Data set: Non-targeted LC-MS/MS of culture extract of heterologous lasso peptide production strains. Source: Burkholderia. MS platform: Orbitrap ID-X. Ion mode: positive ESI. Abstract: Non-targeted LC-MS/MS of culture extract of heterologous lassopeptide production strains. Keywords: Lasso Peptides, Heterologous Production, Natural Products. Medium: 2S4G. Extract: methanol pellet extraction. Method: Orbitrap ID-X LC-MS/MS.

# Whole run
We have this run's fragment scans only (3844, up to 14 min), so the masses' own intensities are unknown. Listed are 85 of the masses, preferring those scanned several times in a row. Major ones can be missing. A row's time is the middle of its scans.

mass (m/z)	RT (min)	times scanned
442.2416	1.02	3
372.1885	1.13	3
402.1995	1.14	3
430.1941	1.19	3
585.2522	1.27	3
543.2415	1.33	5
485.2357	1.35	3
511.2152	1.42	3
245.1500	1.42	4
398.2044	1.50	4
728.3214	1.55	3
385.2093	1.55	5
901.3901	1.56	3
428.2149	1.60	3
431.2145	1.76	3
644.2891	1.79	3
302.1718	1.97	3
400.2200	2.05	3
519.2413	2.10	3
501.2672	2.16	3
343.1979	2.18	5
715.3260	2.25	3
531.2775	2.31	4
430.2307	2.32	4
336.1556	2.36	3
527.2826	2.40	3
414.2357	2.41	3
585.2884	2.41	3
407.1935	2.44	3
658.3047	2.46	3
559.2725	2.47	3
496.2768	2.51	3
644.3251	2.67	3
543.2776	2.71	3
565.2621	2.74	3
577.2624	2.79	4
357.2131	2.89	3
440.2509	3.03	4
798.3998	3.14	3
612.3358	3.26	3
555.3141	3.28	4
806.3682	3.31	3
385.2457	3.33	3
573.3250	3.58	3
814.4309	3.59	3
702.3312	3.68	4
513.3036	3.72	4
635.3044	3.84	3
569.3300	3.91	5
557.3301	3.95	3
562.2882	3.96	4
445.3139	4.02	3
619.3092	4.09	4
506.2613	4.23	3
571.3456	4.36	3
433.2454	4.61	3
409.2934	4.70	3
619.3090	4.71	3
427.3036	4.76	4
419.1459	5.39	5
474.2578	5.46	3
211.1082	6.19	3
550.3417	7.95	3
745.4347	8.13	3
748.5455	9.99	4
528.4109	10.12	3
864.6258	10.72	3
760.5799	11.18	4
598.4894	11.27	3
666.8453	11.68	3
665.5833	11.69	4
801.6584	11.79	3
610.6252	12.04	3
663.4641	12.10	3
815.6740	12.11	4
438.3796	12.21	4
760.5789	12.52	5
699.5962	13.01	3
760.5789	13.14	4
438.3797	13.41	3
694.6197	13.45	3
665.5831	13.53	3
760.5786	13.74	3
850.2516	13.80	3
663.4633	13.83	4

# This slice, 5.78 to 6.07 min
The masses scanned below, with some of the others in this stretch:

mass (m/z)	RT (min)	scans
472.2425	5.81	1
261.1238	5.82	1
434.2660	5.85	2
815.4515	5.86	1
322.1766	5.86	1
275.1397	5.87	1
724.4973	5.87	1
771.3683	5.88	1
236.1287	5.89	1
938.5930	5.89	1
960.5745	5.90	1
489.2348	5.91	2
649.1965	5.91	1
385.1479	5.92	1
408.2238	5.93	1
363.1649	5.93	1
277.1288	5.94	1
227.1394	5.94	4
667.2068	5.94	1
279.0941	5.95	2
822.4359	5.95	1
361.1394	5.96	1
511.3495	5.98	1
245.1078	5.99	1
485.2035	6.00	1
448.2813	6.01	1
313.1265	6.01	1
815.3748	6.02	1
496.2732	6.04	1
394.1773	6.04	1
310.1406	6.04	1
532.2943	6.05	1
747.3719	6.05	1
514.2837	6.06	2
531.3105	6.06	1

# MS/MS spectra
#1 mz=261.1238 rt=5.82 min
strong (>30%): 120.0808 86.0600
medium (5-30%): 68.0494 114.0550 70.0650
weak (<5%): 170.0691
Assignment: C14H17N2O3+; most likely C14H16N2O3 as [M+H]+. No structure assigned. Likely class: Carboxylic acids and derivatives.
Assigned peaks:
- m/z 68.0494 C4H6N+
- m/z 70.0650 C4H8N+
- m/z 86.0600 C4H8NO+
- m/z 114.0550 C5H8NO2+
- m/z 120.0808 C8H10N+

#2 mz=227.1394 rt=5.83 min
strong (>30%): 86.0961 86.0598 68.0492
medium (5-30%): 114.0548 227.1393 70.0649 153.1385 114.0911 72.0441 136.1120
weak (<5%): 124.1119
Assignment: Tentative: cyclo(L-Leu-L-4-Hyp) (C11H18N2O3, [M+H]+), CC(C)CC1NC(=O)C2CC(O)CN2C1=O, or a close isomer. (Organic acids and derivatives / Carboxylic acids and derivatives).
Assigned peaks:
- m/z 68.0492 C4H6N+
- m/z 70.0649 C4H8N+
- m/z 72.0441 C3H6NO+
- m/z 86.0598 C4H8NO+
- m/z 86.0961 C5H12N+
- m/z 114.0548 C5H8NO2+
- m/z 114.0911 C6H12NO+
- m/z 124.1119 C8H14N+
- m/z 136.1120 C9H14N+
- m/z 153.1385 C9H17N2+
- m/z 227.1393 precursor

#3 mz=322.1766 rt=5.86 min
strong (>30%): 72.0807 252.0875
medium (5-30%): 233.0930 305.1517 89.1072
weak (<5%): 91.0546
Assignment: Ion formula probably C16H24N3O4+.
Assigned peaks:
- m/z 72.0807 C4H10N+
- m/z 89.1072 C4H13N2+
- m/z 91.0546 C7H7+
- m/z 233.0930 C12H13N2O3+

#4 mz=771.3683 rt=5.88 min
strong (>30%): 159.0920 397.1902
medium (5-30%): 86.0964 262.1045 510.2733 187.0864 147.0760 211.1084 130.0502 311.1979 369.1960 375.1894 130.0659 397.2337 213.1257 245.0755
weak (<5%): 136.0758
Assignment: C36H51N8O11+; most likely C36H50N8O11 as [M+H]+. No structure assigned. Likely class: Polypeptides.
Assigned peaks:
- m/z 86.0964 C5H12N+
- m/z 130.0502 C5H8NO3+
- m/z 130.0659 C9H8N+
- m/z 136.0758 C8H10NO+
- m/z 147.0760 C5H11N2O3+
- m/z 159.0920 C10H11N2+
- m/z 187.0864 C11H11N2O+
- m/z 211.1084 C10H15N2O3+
- m/z 262.1045 C10H12N7O2+
- m/z 311.1979 C17H23N6+
- m/z 369.1960 C25H25N2O+
- m/z 375.1894 C16H23N8O3+
- m/z 397.1902 C26H25N2O2+

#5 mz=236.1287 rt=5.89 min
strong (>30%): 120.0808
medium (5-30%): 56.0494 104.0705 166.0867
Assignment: Tentatively Phe-C4:0, CCCC(=O)NC(Cc1ccccc1)C(=O)O (C13H17NO3, [M+H]+). Likely class: Carboxylic acids and derivatives.
Assigned peaks:
- m/z 56.0494 C3H6N+
- m/z 104.0705 C4H10NO2+
- m/z 120.0808 C8H10N+
- m/z 166.0867 C9H12NO2+
Structure candidates for C13H17NO3 [M+H]+, most likely first:
- Phe-C4:0, CCCC(=O)NC(Cc1ccccc1)C(=O)O: 51%
- 2-(2-methylpropanoylamino)-3-phenylpropanoic acid, CC(C)C(=O)NC(Cc1ccccc1)C(=O)O: 18%
- other: 31%

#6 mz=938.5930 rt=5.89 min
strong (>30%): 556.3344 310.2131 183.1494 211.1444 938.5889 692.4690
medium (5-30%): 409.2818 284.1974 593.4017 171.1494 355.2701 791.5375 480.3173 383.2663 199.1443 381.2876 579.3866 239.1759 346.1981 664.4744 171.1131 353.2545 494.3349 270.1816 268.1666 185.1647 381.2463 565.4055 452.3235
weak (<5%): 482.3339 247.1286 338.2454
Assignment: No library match. Formula: undetermined. Low-mass fragments fit 171.1494 C9H19N2O+, 171.1131 C8H15N2O2+.

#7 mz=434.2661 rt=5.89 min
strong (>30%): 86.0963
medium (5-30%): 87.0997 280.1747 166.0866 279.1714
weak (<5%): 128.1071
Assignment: Ion formula probably C23H36N3O5+.
Assigned peaks:
- m/z 86.0963 C5H12N+
- m/z 128.1071 C7H14NO+
- m/z 166.0866 C9H12NO2+
- m/z 279.1714 C15H23N2O3+

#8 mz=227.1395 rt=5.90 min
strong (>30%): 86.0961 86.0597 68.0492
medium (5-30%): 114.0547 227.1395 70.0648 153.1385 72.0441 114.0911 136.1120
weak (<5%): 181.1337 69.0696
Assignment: Level 3: C11H18N2O3 | [M+H]+ | cyclo(L-Leu-L-4-Hyp) or isomer | CC(C)CC1NC(=O)C2CC(O)CN2C1=O. (Carboxylic acids and derivatives).
Assigned peaks:
- m/z 68.0492 C4H6N+
- m/z 69.0696 C5H9+
- m/z 70.0648 C4H8N+
- m/z 72.0441 C3H6NO+
- m/z 86.0597 C4H8NO+
- m/z 86.0961 C5H12N+
- m/z 114.0547 C5H8NO2+
- m/z 114.0911 C6H12NO+
- m/z 136.1120 C9H14N+
- m/z 153.1385 C9H17N2+
- m/z 181.1337 C10H17N2O+
- m/z 227.1395 precursor

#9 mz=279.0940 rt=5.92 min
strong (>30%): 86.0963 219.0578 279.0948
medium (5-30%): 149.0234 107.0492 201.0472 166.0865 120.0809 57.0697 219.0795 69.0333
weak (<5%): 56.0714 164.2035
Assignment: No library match. Formula: undetermined. Precursor loses C6H6 to 201.0472. Low-mass fragments fit 166.0865 C9H12NO2+, 120.0809 C8H10N+, 107.0492 C7H7O+, 86.0963 C5H12N+, 69.0333 C4H5O+, 57.0697 C4H9+.

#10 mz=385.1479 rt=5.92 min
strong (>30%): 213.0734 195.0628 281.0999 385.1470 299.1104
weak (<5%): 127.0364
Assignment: Likely CC(O)CC(=O)OC(C)CC(=O)OC(C)CC(=O)OC(C)CC(=O)O (C16H26O9, [M+Na]+). Likely class: Carboxylic acids and derivatives.
Assigned peaks:
- m/z 127.0364 C4H8NaO3+
- m/z 195.0628 C8H12NaO4+
- m/z 213.0734 C8H14NaO5+
- m/z 281.0999 C12H18NaO6+
- m/z 299.1104 C12H20NaO7+
- m/z 385.1470 precursor
Structure candidates for C16H26O9 [M+Na]+, most likely first:
- CC(O)CC(=O)OC(C)CC(=O)OC(C)CC(=O)OC(C)CC(=O)O: 78%
- other: 22%

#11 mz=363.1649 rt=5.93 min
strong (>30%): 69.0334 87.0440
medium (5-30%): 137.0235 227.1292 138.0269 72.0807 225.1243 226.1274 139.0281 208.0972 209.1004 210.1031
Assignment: Elutes with scan 10, and together they fit one molecule, C16H26O9, as [M+Na]+ there and [M+H]+ here. Likely CC(O)CC(=O)OC(C)CC(=O)OC(C)CC(=O)OC(C)CC(=O)O (C16H26O9, [M+H]+). Likely class: Carboxylic acids and derivatives. This ion alone may not settle the call.
Assigned peaks:
- m/z 69.0334 C4H5O+
- m/z 87.0440 C4H7O2+
- m/z 137.0235 C7H5O3+

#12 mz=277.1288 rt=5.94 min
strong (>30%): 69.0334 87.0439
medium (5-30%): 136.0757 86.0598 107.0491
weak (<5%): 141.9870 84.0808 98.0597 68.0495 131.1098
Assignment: Ion formula C12H21O7+; adduct and structure open.
Assigned peaks:
- m/z 69.0334 C4H5O+
- m/z 87.0439 C4H7O2+
- m/z 107.0491 C7H7O+
Structure candidates for C12H20O7 [M+H]+, most likely first:
- 3R-[3R-(3R-Hydroxybutyryloxy)-butyryloxy)buteric acid, CC(O)CC(=O)OC(C)CC(=O)OC(C)CC(=O)O: 11%
- other: 89%

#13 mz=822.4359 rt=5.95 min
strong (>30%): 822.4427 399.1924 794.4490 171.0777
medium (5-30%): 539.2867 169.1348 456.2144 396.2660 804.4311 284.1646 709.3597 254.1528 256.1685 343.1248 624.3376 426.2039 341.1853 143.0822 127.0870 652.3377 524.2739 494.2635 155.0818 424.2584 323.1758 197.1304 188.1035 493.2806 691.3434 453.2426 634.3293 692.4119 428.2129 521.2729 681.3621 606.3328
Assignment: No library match. Formula: undetermined. Low-mass fragments fit 155.0818 C7H11N2O2+, 127.0870 C6H11N2O+.

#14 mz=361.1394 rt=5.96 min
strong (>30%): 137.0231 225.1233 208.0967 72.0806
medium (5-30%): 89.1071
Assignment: Ion formula probably C18H21N2O6+. A better scan would help confirm this.
Assigned peaks:
- m/z 72.0806 C4H10N+
- m/z 89.1071 C4H13N2+
- m/z 137.0231 C7H5O3+
- m/z 208.0967 C11H14NO3+
- m/z 225.1233 C11H17N2O3+

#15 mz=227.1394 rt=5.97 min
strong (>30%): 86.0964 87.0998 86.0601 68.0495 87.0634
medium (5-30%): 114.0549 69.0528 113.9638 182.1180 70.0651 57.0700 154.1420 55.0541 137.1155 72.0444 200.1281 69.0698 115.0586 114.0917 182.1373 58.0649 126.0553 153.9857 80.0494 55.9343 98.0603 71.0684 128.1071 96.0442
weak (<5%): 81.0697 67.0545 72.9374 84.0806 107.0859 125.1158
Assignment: C11H19N2O3+; most likely C11H18N2O3 as [M+H]+. No structure assigned. Likely class: Carboxylic acids and derivatives.
Assigned peaks:
- m/z 55.0541 C4H7+
- m/z 57.0700 C4H9+
- m/z 58.0649 C3H8N+
- m/z 67.0545 C5H7+
- m/z 68.0495 C4H6N+
- m/z 69.0698 C5H9+
- m/z 70.0651 C4H8N+
- m/z 72.0444 C3H6NO+
- m/z 80.0494 C5H6N+
- m/z 81.0697 C6H9+
- m/z 84.0806 C5H10N+
- m/z 86.0601 C4H8NO+
- m/z 86.0964 C5H12N+
- m/z 96.0442 C5H6NO+
- m/z 98.0603 C5H8NO+
- m/z 107.0859 C8H11+
- m/z 114.0549 C5H8NO2+
- m/z 114.0917 C6H12NO+
- m/z 126.0553 C6H8NO2+
- m/z 128.1071 C7H14NO+
- m/z 182.1180 C10H16NO2+
- m/z 200.1281 C10H18NO3+
Structure candidates for C11H18N2O3 [M+H]+, most likely first:
- CC(C)CC1NC(=O)C2C(O)CCN2C1=O: 9%
- CC(C)CC1N=C(O)C2CCC(O)N2C1=O: 7%
- cyclo(2-Hydroxy-Pro-Leu), CC(C)CC1NC(=O)C2(O)CCCN2C1=O: 4%
- cyclo(L-Leu-L-4-Hyp), CC(C)CC1NC(=O)C2CC(O)CN2C1=O: 3%
- other: 77%

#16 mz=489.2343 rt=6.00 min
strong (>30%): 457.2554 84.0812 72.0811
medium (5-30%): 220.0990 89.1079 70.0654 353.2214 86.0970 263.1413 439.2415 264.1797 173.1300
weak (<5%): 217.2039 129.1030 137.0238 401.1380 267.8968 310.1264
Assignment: Ion formula C24H33N4O7+; adduct and structure open.
Assigned peaks:
- m/z 70.0654 C4H8N+
- m/z 72.0811 C4H10N+
- m/z 84.0812 C5H10N+
- m/z 86.0970 C5H12N+
- m/z 89.1079 C4H13N2+
- m/z 129.1030 C6H13N2O+
- m/z 137.0238 C7H5O3+
- m/z 220.0990 C15H12N2+•
- m/z 353.2214 C22H29N2O2+

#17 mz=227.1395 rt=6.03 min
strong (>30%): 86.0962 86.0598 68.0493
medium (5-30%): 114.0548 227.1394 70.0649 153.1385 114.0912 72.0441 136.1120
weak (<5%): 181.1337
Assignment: Formula C11H18N2O3, ion [M+H]+. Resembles cyclo(L-Leu-L-4-Hyp) (CC(C)CC1NC(=O)C2CC(O)CN2C1=O) but not peak for peak; possibly an isomer.
Assigned peaks:
- m/z 68.0493 C4H6N+
- m/z 70.0649 C4H8N+
- m/z 72.0441 C3H6NO+
- m/z 86.0598 C4H8NO+
- m/z 86.0962 C5H12N+
- m/z 114.0548 C5H8NO2+
- m/z 114.0912 C6H12NO+
- m/z 136.1120 C9H14N+
- m/z 153.1385 C9H17N2+
- m/z 181.1337 C10H17N2O+
- m/z 227.1394 precursor

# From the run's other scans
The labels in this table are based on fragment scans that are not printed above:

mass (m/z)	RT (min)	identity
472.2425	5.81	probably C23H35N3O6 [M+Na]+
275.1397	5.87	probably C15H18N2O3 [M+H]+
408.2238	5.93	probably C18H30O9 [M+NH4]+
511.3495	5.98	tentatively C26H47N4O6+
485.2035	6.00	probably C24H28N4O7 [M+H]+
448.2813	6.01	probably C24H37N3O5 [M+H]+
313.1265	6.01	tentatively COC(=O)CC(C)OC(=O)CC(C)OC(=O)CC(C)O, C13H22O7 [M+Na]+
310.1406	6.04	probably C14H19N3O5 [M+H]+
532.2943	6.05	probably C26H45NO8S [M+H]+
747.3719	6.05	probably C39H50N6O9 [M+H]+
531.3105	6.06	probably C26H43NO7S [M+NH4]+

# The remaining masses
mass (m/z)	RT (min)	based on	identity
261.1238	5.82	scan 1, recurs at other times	probably C14H16N2O3 [M+H]+ (perhaps background, or a peak's tail)
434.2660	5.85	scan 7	tentatively C23H36N3O5+
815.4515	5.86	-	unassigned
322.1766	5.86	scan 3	tentatively C16H24N3O4+
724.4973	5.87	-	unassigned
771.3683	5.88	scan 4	probably C36H50N8O11 [M+H]+
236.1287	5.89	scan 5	tentatively Phe-C4:0, C13H17NO3 [M+H]+
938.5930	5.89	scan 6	unassigned
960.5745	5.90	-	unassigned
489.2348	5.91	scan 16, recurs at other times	C24H33N4O7+ (perhaps background, or a peak's tail)
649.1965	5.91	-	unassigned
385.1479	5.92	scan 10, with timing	probably [M+Na]+ of the molecule that gives 363.1649 (C16H26O9)
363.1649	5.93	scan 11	likely CC(O)CC(=O)OC(C)CC(=O)OC(C)CC(=O)OC(C)CC(=O)O, C16H26O9 [M+H]+
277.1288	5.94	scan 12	C12H21O7+
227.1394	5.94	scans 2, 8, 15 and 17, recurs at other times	tentatively cyclo(L-Leu-L-4-Hyp) or an isomer, C11H18N2O3 [M+H]+ (perhaps background, or a peak's tail)
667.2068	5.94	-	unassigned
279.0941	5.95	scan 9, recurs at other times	unassigned (perhaps background, or a peak's tail)
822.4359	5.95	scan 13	unassigned
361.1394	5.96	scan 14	tentatively C18H21N2O6+
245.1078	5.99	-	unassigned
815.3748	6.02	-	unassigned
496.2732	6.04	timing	probably [M+H-H2O]+ of the molecule that gives 531.3105 (C26H43NO7S)
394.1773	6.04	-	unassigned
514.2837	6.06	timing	probably [M+H]+ of the molecule that gives 531.3105 (C26H43NO7S)

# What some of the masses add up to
- At 5.93 min, 2 masses probably come from one molecule, likely CC(O)CC(=O)OC(C)CC(=O)OC(C)CC(=O)OC(C)CC(=O)O (C16H26O9): 363.1649 [M+H]+ and 385.1479 [M+Na]+.
- At 6.06 min, 3 masses probably come from one molecule, C26H43NO7S: 531.3105 [M+NH4]+, 514.2837 [M+H]+ and 496.2732 [M+H-H2O]+.